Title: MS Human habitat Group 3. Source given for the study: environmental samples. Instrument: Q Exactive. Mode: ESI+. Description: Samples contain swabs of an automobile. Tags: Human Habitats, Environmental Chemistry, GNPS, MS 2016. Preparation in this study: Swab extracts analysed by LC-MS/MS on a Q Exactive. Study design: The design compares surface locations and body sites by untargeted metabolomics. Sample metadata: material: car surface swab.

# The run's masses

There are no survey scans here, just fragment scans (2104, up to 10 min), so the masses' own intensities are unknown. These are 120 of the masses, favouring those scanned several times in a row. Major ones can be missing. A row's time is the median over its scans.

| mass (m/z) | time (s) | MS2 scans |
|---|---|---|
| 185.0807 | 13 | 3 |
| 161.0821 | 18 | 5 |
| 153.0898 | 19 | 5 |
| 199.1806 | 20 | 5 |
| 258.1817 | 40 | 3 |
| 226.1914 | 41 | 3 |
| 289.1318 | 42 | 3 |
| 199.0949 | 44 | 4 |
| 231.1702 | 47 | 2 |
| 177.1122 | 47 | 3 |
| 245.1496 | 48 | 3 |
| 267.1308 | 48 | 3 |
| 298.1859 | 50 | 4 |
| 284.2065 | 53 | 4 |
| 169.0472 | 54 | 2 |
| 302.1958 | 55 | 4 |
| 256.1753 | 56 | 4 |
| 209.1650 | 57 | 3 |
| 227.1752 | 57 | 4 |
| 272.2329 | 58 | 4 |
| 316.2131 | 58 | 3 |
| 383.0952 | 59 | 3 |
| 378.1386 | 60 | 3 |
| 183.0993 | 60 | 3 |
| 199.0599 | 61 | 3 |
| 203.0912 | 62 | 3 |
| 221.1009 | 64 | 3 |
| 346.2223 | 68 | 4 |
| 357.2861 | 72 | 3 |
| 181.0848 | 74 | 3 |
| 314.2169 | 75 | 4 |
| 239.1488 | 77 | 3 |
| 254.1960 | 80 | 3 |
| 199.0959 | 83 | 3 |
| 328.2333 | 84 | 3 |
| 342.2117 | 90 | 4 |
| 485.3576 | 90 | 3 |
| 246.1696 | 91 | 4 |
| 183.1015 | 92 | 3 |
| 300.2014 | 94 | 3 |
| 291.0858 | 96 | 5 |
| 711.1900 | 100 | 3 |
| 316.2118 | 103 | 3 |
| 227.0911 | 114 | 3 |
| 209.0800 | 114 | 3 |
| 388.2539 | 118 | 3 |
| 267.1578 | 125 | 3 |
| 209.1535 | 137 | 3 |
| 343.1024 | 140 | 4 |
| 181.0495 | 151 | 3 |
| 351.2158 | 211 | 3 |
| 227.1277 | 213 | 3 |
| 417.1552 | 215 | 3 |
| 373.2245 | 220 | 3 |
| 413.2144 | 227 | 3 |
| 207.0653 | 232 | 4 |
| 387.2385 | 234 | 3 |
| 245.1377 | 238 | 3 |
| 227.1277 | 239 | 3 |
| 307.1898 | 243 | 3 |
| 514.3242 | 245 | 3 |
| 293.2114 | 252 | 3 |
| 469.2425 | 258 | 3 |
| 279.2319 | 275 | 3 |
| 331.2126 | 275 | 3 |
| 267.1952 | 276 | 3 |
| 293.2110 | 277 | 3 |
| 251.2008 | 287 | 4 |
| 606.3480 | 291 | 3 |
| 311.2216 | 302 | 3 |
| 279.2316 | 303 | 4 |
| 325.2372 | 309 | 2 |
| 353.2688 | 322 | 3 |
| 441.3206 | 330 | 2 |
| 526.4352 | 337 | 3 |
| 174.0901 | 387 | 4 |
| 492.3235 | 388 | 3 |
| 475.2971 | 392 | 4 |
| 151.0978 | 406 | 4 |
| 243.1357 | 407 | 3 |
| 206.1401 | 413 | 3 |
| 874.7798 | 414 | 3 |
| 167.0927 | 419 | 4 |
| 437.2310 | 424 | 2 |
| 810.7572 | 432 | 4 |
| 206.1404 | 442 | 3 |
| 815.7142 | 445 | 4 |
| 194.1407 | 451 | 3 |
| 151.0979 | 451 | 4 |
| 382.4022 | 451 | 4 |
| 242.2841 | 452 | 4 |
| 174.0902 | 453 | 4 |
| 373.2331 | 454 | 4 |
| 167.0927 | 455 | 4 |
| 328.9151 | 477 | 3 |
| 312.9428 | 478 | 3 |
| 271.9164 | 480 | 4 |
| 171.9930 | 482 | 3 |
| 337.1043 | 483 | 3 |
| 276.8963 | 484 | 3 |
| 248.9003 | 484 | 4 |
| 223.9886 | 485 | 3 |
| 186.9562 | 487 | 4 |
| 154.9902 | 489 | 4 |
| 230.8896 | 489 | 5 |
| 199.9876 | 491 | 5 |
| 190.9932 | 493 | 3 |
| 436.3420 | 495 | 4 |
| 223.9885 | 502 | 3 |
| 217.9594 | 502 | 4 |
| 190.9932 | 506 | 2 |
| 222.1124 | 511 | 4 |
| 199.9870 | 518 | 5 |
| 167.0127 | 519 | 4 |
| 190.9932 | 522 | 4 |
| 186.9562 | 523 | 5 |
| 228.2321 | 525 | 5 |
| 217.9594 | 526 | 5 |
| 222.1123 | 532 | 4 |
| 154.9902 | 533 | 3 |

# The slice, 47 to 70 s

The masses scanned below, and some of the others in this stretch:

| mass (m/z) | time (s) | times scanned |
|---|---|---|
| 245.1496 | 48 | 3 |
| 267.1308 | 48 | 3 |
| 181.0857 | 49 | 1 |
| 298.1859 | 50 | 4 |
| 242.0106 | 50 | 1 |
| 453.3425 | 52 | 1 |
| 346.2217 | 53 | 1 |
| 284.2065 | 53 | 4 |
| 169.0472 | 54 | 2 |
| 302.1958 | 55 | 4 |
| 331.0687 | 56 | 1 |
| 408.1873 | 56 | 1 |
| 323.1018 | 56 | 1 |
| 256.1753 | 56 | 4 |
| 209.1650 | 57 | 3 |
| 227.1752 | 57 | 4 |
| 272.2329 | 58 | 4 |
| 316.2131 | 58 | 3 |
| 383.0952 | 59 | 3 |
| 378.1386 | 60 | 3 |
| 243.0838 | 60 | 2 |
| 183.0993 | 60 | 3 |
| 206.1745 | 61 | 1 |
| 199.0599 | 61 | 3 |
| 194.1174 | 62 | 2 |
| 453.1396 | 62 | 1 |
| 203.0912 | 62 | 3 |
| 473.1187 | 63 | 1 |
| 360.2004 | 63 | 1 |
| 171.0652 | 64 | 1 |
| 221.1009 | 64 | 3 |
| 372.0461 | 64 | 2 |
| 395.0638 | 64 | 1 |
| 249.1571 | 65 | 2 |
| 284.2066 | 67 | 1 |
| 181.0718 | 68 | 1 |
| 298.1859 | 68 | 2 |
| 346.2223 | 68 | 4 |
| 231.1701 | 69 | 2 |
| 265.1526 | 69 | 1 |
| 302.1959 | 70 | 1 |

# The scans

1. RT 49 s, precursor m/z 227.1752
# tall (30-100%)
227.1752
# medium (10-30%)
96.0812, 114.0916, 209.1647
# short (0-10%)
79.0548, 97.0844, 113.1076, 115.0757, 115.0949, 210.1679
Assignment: Ion formula C12H23N2O2+; adduct and structure open. Estimated probability 0.99.
Peak assignments: 79.0548 = C6H7+; 96.0812 = C6H10N+; 113.1076 = C6H13N2+; 114.0916 = C6H12NO+; 115.0757 = C6H11O2+; 209.1647 = C12H21N2O+ (H2O lost); 227.1752 = C12H23N2O2+ precursor

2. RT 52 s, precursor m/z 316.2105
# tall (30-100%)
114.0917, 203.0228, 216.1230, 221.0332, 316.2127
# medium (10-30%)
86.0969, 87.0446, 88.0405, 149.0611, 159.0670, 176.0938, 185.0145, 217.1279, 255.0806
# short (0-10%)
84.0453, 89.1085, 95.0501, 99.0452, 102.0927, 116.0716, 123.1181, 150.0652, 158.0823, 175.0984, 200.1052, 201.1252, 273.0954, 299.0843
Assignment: Tentative composition C16H30NO5+. A better scan would help confirm this.

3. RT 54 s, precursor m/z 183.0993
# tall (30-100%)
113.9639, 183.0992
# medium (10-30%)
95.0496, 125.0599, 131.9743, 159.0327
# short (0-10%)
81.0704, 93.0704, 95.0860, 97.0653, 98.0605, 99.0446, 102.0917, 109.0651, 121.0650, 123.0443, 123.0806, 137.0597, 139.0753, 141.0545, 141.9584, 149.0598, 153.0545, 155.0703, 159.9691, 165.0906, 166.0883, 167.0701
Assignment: Small ions: 125.0599 C7H9O2+, 123.0443 C7H7O2+, 109.0651 C7H9O+, 102.0917 C5H12NO+. No confident formula. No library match.

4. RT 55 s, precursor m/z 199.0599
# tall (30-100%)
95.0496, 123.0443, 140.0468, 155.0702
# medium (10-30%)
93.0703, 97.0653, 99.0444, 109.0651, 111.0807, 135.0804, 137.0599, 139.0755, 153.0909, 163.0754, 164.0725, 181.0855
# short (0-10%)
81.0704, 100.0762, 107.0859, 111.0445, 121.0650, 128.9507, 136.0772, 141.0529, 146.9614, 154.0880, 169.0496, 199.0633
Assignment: Tentatively Syringic acid, COc1cc(C(=O)O)cc(OC)c1O or a related isomer (C9H10O5, [M+H]+). Estimated probability 0.52. Likely class: Benzene and substituted derivatives.
Peak assignments: 81.0704 = C6H9+; 93.0703 = C7H9+; 95.0496 = C6H7O+; 97.0653 = C6H9O+; 99.0444 = C5H7O2+; 109.0651 = C7H9O+ (C2H2O4 lost); 111.0445 = C6H7O2+ (C3H4O3 lost); 111.0807 = C7H11O+ (C2O4 lost); 121.0650 = C8H9O+ (CH2O4 lost); 123.0443 = C7H7O2+ (C2H4O3 lost); 137.0599 = C8H9O2+ (CH2O3 lost); 140.0468 = C7H8O3+•; 155.0702 = C8H11O3+ (CO2 lost); 169.0496 = C8H9O4+ (CH2O lost)
Candidates for C9H10O5 [M+H]+, with the chance of each: Syringic acid, COc1cc(C(=O)O)cc(OC)c1O (33%); 3-Hydroxy-4,5-dimethoxybenzoic acid, COc1cc(C(=O)O)cc(O)c1OC (16%); something else (51%)

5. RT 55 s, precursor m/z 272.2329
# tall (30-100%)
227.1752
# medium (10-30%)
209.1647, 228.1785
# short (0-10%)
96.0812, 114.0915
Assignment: Neutral losses: C2H7N to 227.1752. Formula candidates: C14H30N3O2+ 0.73. The first would be C14H29N3O2 as [M+H]+. Assuming C14H30N3O2+: fragments: 227.1752 C12H23N2O2+, 209.1647 C12H21N2O+, 114.0915 C6H12NO+, 96.0812 C6H10N+. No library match.

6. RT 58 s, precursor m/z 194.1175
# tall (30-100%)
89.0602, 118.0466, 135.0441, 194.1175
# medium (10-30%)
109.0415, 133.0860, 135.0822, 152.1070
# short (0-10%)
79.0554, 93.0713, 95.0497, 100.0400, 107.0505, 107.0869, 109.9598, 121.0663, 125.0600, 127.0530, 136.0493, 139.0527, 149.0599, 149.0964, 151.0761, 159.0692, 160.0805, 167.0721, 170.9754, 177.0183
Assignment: Ion C11H16NO2+, likely [M+H]+ of C11H15NO2; structure open. Estimated probability 0.81.
Peak assignments: 95.0497 = C6H7O+ (C5H9NO lost); 100.0400 = C4H6NO2+ (C7H10 lost); 125.0600 = C7H9O2+ (C4H7N lost); 135.0441 = C8H7O2+ (C3H9N lost); 149.0599 = C9H9O2+ (C2H7N lost); 149.0964 = C10H13O+ (CH3NO lost); 151.0761 = C9H11O2+ (C2H5N lost); 152.1070 = C9H14NO+ (C2H2O lost); 194.1175 = C11H16NO2+ precursor

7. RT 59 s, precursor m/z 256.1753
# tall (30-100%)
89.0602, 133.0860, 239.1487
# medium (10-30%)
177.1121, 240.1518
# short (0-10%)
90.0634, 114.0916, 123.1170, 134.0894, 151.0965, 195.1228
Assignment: pentaethylene glycol, OCCOCCOCCOCCOCCO; C10H22O6, [M+NH4]+. No standard was run. Estimated probability 0.90. Likely class: Organooxygen compounds.
Peak assignments: 89.0602 = C4H9O2+ (*CCOCCO); 123.1170 = C9H15+; 151.0965 = C6H15O4+ (*OCCOCCOCCO); 177.1121 = C8H17O4+ (*CCOCCOCCOCCO); 195.1228 = C8H19O5+ (*OCCOCCOCCOCCO); 239.1487 = C10H23O6+ (NH3 lost)
Candidates for C10H22O6 [M+NH4]+, with the chance of each: pentaethylene glycol, OCCOCCOCCOCCOCCO (90%); something else (10%)

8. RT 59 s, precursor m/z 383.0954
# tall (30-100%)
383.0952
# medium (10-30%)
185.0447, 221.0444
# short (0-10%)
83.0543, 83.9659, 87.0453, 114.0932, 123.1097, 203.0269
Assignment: Ion C15H20NaO10+, likely [M+Na]+ of C15H20O10; structure open. A better scan would help confirm this. Estimated probability 0.90.
Peak assignments: 185.0447 = C8H9O5+; 221.0444 = C11H9O5+; 383.0952 = C15H20NaO10+ precursor
Candidates for C15H20O10 [M+Na]+, with the chance of each: Benzoic acid + 1O, 2MeO, O-Hex, COc1cc(C(=O)OC2OC(CO)C(O)C(O)C2O)cc(OC)c1O (8%); Glucosyringic acid, COc1cc(C(=O)O)cc(OC)c1OC1OC(CO)C(O)C(O)C1O (6%); something else (86%)

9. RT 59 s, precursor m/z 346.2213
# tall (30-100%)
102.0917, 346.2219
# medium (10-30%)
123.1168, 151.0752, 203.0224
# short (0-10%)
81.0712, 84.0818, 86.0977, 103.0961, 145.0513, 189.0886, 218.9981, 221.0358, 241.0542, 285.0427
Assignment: Tentative composition C17H32NO6+. Estimated probability 0.50.
Peak assignments: 84.0818 = C5H10N+; 102.0917 = C5H12NO+; 123.1168 = C9H15+; 151.0752 = C9H11O2+; 346.2219 = C17H32NO6+ precursor

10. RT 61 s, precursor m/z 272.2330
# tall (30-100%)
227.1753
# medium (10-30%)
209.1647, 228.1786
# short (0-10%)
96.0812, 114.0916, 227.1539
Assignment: Neutral losses: C2H7N to 227.1753. Formula candidates: C14H30N3O2+ 0.61. The first would be C14H29N3O2 as [M+H]+. Assuming C14H30N3O2+: fragment formulas: 227.1753 C12H23N2O2+, 209.1647 C12H21N2O+, 114.0916 C6H12NO+, 96.0812 C6H10N+. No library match.

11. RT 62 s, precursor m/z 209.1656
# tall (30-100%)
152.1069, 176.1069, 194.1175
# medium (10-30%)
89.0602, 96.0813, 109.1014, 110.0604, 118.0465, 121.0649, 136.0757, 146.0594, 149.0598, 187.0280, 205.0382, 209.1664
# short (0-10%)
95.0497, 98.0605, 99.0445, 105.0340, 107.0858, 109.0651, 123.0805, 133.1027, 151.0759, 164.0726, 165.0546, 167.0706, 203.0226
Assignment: Tentative composition C12H21N2O+. A better scan would help confirm this. Some main peaks are unassigned, so the spectrum may be mixed.

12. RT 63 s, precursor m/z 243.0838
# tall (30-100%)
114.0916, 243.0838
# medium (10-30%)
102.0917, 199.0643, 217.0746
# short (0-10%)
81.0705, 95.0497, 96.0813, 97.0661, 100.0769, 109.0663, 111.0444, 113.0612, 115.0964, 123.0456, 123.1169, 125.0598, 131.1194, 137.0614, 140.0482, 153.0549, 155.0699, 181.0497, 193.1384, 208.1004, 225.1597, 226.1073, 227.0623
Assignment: Ion formula C9H16NaO6+; adduct and structure open. Another ion of the same compound would help confirm this. Some main peaks are unassigned, so the spectrum may be mixed.

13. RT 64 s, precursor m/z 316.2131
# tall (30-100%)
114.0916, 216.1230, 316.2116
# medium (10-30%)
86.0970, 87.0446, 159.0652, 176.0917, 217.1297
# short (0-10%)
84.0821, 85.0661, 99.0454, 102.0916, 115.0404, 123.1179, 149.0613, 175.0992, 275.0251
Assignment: Tentatively COC(=O)CCC(=O)OCCN1C(C)(C)CC(O)CC1(C)C (C16H29NO5, [M+H]+). Estimated probability 0.60.
Peak assignments: 86.0970 = C5H12N+; 87.0446 = C4H7O2+; 102.0916 = C5H12NO+; 114.0916 = C6H12NO+; 123.1179 = C9H15+; 159.0652 = C7H11O4+; 176.0917 = C7H14NO4+; 216.1230 = C10H18NO4+; 316.2116 = C16H30NO5+ precursor
Candidates for C16H29NO5 [M+H]+, with the chance of each: COC(=O)CCC(=O)OCCN1C(C)(C)CC(O)CC1(C)C (60%); C=C(CC(=O)OC)OOCCN1C(C)(C)CC(O)CC1(C)C (6%); COC(=O)CCC(=O)OCCN1C(C)(C)CCC(O)C1(C)C (3%); something else (31%)

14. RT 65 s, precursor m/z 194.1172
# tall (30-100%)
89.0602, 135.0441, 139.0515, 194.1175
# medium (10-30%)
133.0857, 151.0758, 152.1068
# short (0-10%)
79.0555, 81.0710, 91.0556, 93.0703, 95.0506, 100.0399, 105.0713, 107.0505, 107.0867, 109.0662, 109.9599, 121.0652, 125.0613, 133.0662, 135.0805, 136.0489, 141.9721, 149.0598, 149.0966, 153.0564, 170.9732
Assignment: Ion formula C11H16NO2+; adduct and structure open. Estimated probability 0.99.
Peak assignments: 81.0710 = C6H9+; 93.0703 = C7H9+; 100.0399 = C4H6NO2+ (C7H10 lost); 107.0867 = C8H11+ (C3H5NO2 lost); 121.0652 = C8H9O+ (C3H7NO lost); 135.0441 = C8H7O2+ (C3H9N lost); 135.0805 = C9H11O+ (C2H5NO lost); 149.0598 = C9H9O2+ (C2H7N lost); 149.0966 = C10H13O+ (CH3NO lost); 151.0758 = C9H11O2+ (C2H5N lost); 152.1068 = C9H14NO+ (C2H2O lost); 194.1175 = C11H16NO2+ precursor
Candidates for C11H15NO2 [M+H]+, with the chance of each: 3,4-Methylenedioxy-N-methylamphetamine (MDMA), CNC(C)Cc1ccc2c(c1)OCO2 (7%); 3-amino-5-propan-2-yl-2,3-dihydro-1-benzofuran-4-ol, CC(C)c1ccc2c(c1O)C(N)CO2 (5%); 4-amino-8-ethyl-3,4-dihydro-2H-chromen-5-ol, CCc1ccc(O)c2c1OCCC2N (3%); something else (85%)

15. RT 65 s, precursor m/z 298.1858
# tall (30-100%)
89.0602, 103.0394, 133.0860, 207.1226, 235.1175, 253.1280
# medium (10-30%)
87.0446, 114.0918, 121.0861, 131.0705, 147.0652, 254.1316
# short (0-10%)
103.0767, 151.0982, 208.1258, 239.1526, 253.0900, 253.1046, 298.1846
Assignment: Ion C12H28NO7+, likely [M+NH4]+ of C12H24O7; structure open. Estimated probability 0.97. Likely class: Carboxylic acids and derivatives.
Peak assignments: 87.0446 = C4H7O2+; 89.0602 = C4H9O2+; 103.0394 = C4H7O3+; 121.0861 = C5H13O3+; 131.0705 = C6H11O3+; 147.0652 = C6H11O4+; 207.1226 = C9H19O5+ (C3H9NO2 lost); 235.1175 = C10H19O6+; 253.1280 = C10H21O7+ (C2H7N lost); 298.1846 = C12H28NO7+ precursor
Candidates for C12H24O7 [M+NH4]+, with the chance of each: CCOC(=O)COCCOCCOCCOCCO (48%); something else (52%)

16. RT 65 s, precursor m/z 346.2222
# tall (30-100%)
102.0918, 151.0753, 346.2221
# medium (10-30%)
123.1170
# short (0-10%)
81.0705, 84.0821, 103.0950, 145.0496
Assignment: Ion C17H32NO6+, likely [M+H]+ of C17H31NO6; structure open. A better scan would help confirm this. Estimated probability 0.92.
Peak assignments: 81.0705 = C6H9+; 102.0918 = C5H12NO+; 123.1170 = C9H15+; 145.0496 = C6H9O4+; 151.0753 = C9H11O2+; 346.2221 = C17H32NO6+ precursor
Candidates for C17H31NO6 [M+H]+, with the chance of each: CC1(C)CC(OC(=O)CCC(=O)OCCO)CC(C)(C)N1CCO (in silico) (14%); CC1(C)CC(OCCOC(=O)CCC(=O)O)CC(C)(C)N1CCO (in silico) (5%); something else (81%)

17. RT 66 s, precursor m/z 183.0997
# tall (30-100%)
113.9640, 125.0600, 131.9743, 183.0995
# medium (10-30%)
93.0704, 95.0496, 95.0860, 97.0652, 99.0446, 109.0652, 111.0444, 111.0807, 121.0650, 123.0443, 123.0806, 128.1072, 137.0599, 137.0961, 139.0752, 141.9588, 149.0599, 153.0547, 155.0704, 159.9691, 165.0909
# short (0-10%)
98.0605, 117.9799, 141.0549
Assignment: Small ions: 125.0600 C7H9O2+, 123.0443 C7H7O2+, 111.0807 C7H11O+, 111.0444 C6H7O2+, 109.0652 C7H9O+. No confident formula. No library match.

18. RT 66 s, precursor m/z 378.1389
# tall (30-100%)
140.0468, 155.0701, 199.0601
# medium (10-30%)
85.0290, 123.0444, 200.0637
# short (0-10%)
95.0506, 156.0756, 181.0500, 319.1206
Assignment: Comes out with scan 8, and together they fit one molecule, C15H20O10, as [M+Na]+ there and [M+NH4]+ here. [M+NH4]+ of C15H20O10: Glucosyringic acid, COc1cc(C(=O)O)cc(OC)c1OC1OC(CO)C(O)C(O)C1O, or an isomer much like it. Estimated probability 0.94. Likely class: Tannins.
Peak assignments: 85.0290 = C4H5O2+; 123.0444 = C7H7O2+; 140.0468 = C7H8O3+•; 155.0701 = C8H11O3+; 181.0500 = C9H9O4+; 199.0601 = C9H11O5+
Candidates for C15H20O10 [M+NH4]+, with the chance of each: Glucosyringic acid, COc1cc(C(=O)O)cc(OC)c1OC1OC(CO)C(O)C(O)C1O (40%); Benzoic acid + 1O, 2MeO, O-Hex, COc1cc(C(=O)OC2OC(CO)C(O)C(O)C2O)cc(OC)c1O (12%); something else (48%)

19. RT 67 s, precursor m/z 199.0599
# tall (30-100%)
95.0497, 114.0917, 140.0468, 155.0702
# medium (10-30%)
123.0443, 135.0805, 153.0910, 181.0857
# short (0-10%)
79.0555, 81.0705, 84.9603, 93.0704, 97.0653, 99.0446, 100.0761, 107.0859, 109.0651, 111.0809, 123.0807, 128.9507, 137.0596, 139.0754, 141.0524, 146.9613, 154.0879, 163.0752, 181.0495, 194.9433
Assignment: Tentatively Syringic acid, COc1cc(C(=O)O)cc(OC)c1O or a related isomer (C9H10O5, [M+H]+). Estimated probability 0.52. Likely class: Benzene and substituted derivatives.
Peak assignments: 81.0705 = C6H9+; 93.0704 = C7H9+; 95.0497 = C6H7O+; 97.0653 = C6H9O+; 99.0446 = C5H7O2+; 109.0651 = C7H9O+ (C2H2O4 lost); 111.0809 = C7H11O+ (C2O4 lost); 123.0443 = C7H7O2+ (C2H4O3 lost); 137.0596 = C8H9O2+ (CH2O3 lost); 140.0468 = C7H8O3+•; 155.0702 = C8H11O3+ (CO2 lost); 181.0495 = C9H9O4+ (H2O lost)
Candidates for C9H10O5 [M+H]+, with the chance of each: Syringic acid, COc1cc(C(=O)O)cc(OC)c1O (32%); 3-Hydroxy-4,5-dimethoxybenzoic acid, COc1cc(C(=O)O)cc(O)c1OC (16%); something else (52%)

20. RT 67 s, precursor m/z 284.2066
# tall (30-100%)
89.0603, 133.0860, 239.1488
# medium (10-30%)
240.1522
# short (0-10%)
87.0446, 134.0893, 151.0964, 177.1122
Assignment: Tentatively 3,6,9,12,15-Pentaoxaheptadecan-1-ol, CCOCCOCCOCCOCCOCCO (C12H26O6, [M+NH4]+). Estimated probability 0.55. Likely class: Organooxygen compounds.
Peak assignments: 87.0446 = C4H7O2+; 89.0603 = C4H9O2+; 151.0964 = C6H15O4+; 239.1488 = C10H23O6+ (C2H7N lost)
Candidates for C12H26O6 [M+NH4]+, with the chance of each: 3,6,9,12,15-Pentaoxaheptadecan-1-ol, CCOCCOCCOCCOCCOCCO (55%); something else (45%)

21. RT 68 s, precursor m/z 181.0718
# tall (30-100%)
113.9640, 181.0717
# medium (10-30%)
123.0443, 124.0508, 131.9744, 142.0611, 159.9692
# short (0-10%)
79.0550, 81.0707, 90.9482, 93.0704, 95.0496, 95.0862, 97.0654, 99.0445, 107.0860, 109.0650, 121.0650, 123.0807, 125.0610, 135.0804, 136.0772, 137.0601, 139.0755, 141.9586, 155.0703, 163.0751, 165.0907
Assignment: Tentative composition C7H9N4O2+.

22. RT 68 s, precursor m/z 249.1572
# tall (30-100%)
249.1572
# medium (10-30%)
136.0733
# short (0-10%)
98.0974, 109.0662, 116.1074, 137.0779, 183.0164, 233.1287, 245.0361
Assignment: Ion formula C12H22N2NaO2+; adduct and structure open. A better scan would help confirm this. Estimated probability 0.98.
Peak assignments: 98.0974 = C6H12N+; 116.1074 = C6H14NO+; 136.0733 = C6H11NNaO+; 249.1572 = C12H22N2NaO2+ precursor

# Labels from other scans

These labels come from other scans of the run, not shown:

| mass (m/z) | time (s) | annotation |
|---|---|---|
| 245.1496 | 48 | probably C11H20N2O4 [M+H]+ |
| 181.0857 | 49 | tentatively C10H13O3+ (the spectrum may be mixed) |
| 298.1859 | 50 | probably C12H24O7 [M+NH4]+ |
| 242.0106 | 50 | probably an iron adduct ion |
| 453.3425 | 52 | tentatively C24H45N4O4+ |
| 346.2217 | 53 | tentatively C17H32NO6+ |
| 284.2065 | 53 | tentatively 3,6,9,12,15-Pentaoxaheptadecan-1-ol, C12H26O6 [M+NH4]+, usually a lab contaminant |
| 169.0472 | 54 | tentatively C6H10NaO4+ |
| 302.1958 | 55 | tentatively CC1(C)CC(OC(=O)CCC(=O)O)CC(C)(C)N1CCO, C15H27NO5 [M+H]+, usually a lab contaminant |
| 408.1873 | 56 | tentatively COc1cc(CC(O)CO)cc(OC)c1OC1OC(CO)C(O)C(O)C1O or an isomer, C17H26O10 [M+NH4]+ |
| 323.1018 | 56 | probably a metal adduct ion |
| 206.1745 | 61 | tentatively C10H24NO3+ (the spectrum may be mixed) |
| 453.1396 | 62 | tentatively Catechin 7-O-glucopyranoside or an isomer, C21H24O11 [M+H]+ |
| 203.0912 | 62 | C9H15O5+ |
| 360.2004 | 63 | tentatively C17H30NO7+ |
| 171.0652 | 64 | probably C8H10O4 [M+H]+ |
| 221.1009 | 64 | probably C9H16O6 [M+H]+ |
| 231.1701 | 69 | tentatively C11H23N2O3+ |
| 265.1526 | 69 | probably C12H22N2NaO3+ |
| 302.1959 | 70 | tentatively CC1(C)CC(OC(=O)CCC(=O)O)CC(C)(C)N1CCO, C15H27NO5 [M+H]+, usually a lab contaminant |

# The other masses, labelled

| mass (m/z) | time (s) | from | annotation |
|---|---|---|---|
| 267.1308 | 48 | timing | probably [M+Na]+ of the molecule that gives 245.1496 (C11H20N2O4) |
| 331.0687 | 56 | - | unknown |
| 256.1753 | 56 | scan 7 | pentaethylene glycol, C10H22O6 [M+NH4]+, usually a lab contaminant |
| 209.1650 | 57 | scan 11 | tentatively C12H21N2O+ (the spectrum may be mixed) |
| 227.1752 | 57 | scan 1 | C12H23N2O2+ |
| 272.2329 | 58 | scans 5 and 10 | unknown |
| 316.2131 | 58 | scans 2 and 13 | tentatively COC(=O)CCC(=O)OCCN1C(C)(C)CC(O)CC1(C)C, C16H29NO5 [M+H]+, usually a lab contaminant |
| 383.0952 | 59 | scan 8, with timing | probably [M+Na]+ of the molecule that gives 378.1386 (Glucosyringic acid or an isomer) |
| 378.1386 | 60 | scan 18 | Glucosyringic acid or an isomer, C15H20O10 [M+NH4]+ |
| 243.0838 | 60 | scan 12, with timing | probably [M+Na]+ of the molecule that gives 221.1009 (C9H16O6) |
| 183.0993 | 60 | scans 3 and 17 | unknown |
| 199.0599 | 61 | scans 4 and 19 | tentatively Syringic acid or an isomer, C9H10O5 [M+H]+ |
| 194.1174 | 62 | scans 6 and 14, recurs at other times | probably C11H15NO2 [M+H]+ (perhaps background, or a peak's tail) |
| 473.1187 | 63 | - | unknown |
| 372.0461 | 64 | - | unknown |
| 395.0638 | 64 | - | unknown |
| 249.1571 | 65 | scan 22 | probably C12H22N2NaO2+ |
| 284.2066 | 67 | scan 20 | tentatively 3,6,9,12,15-Pentaoxaheptadecan-1-ol, C12H26O6 [M+NH4]+, usually a lab contaminant |
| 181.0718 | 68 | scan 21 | tentatively C7H9N4O2+ |
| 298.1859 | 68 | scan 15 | probably C12H24O7 [M+NH4]+ |
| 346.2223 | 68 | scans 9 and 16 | probably C17H31NO6 [M+H]+ |

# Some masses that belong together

- At 48 s, 2 masses probably come from one molecule, C11H20N2O4: 245.1496 [M+H]+ and 267.1308 [M+Na]+.
- At 60 s, 2 masses probably come from one molecule, Glucosyringic acid or an isomer (C15H20O10): 378.1386 [M+NH4]+ and 383.0952 [M+Na]+.
- At 64 s, 2 masses probably come from one molecule, C9H16O6: 221.1009 [M+H]+ and 243.0838 [M+Na]+.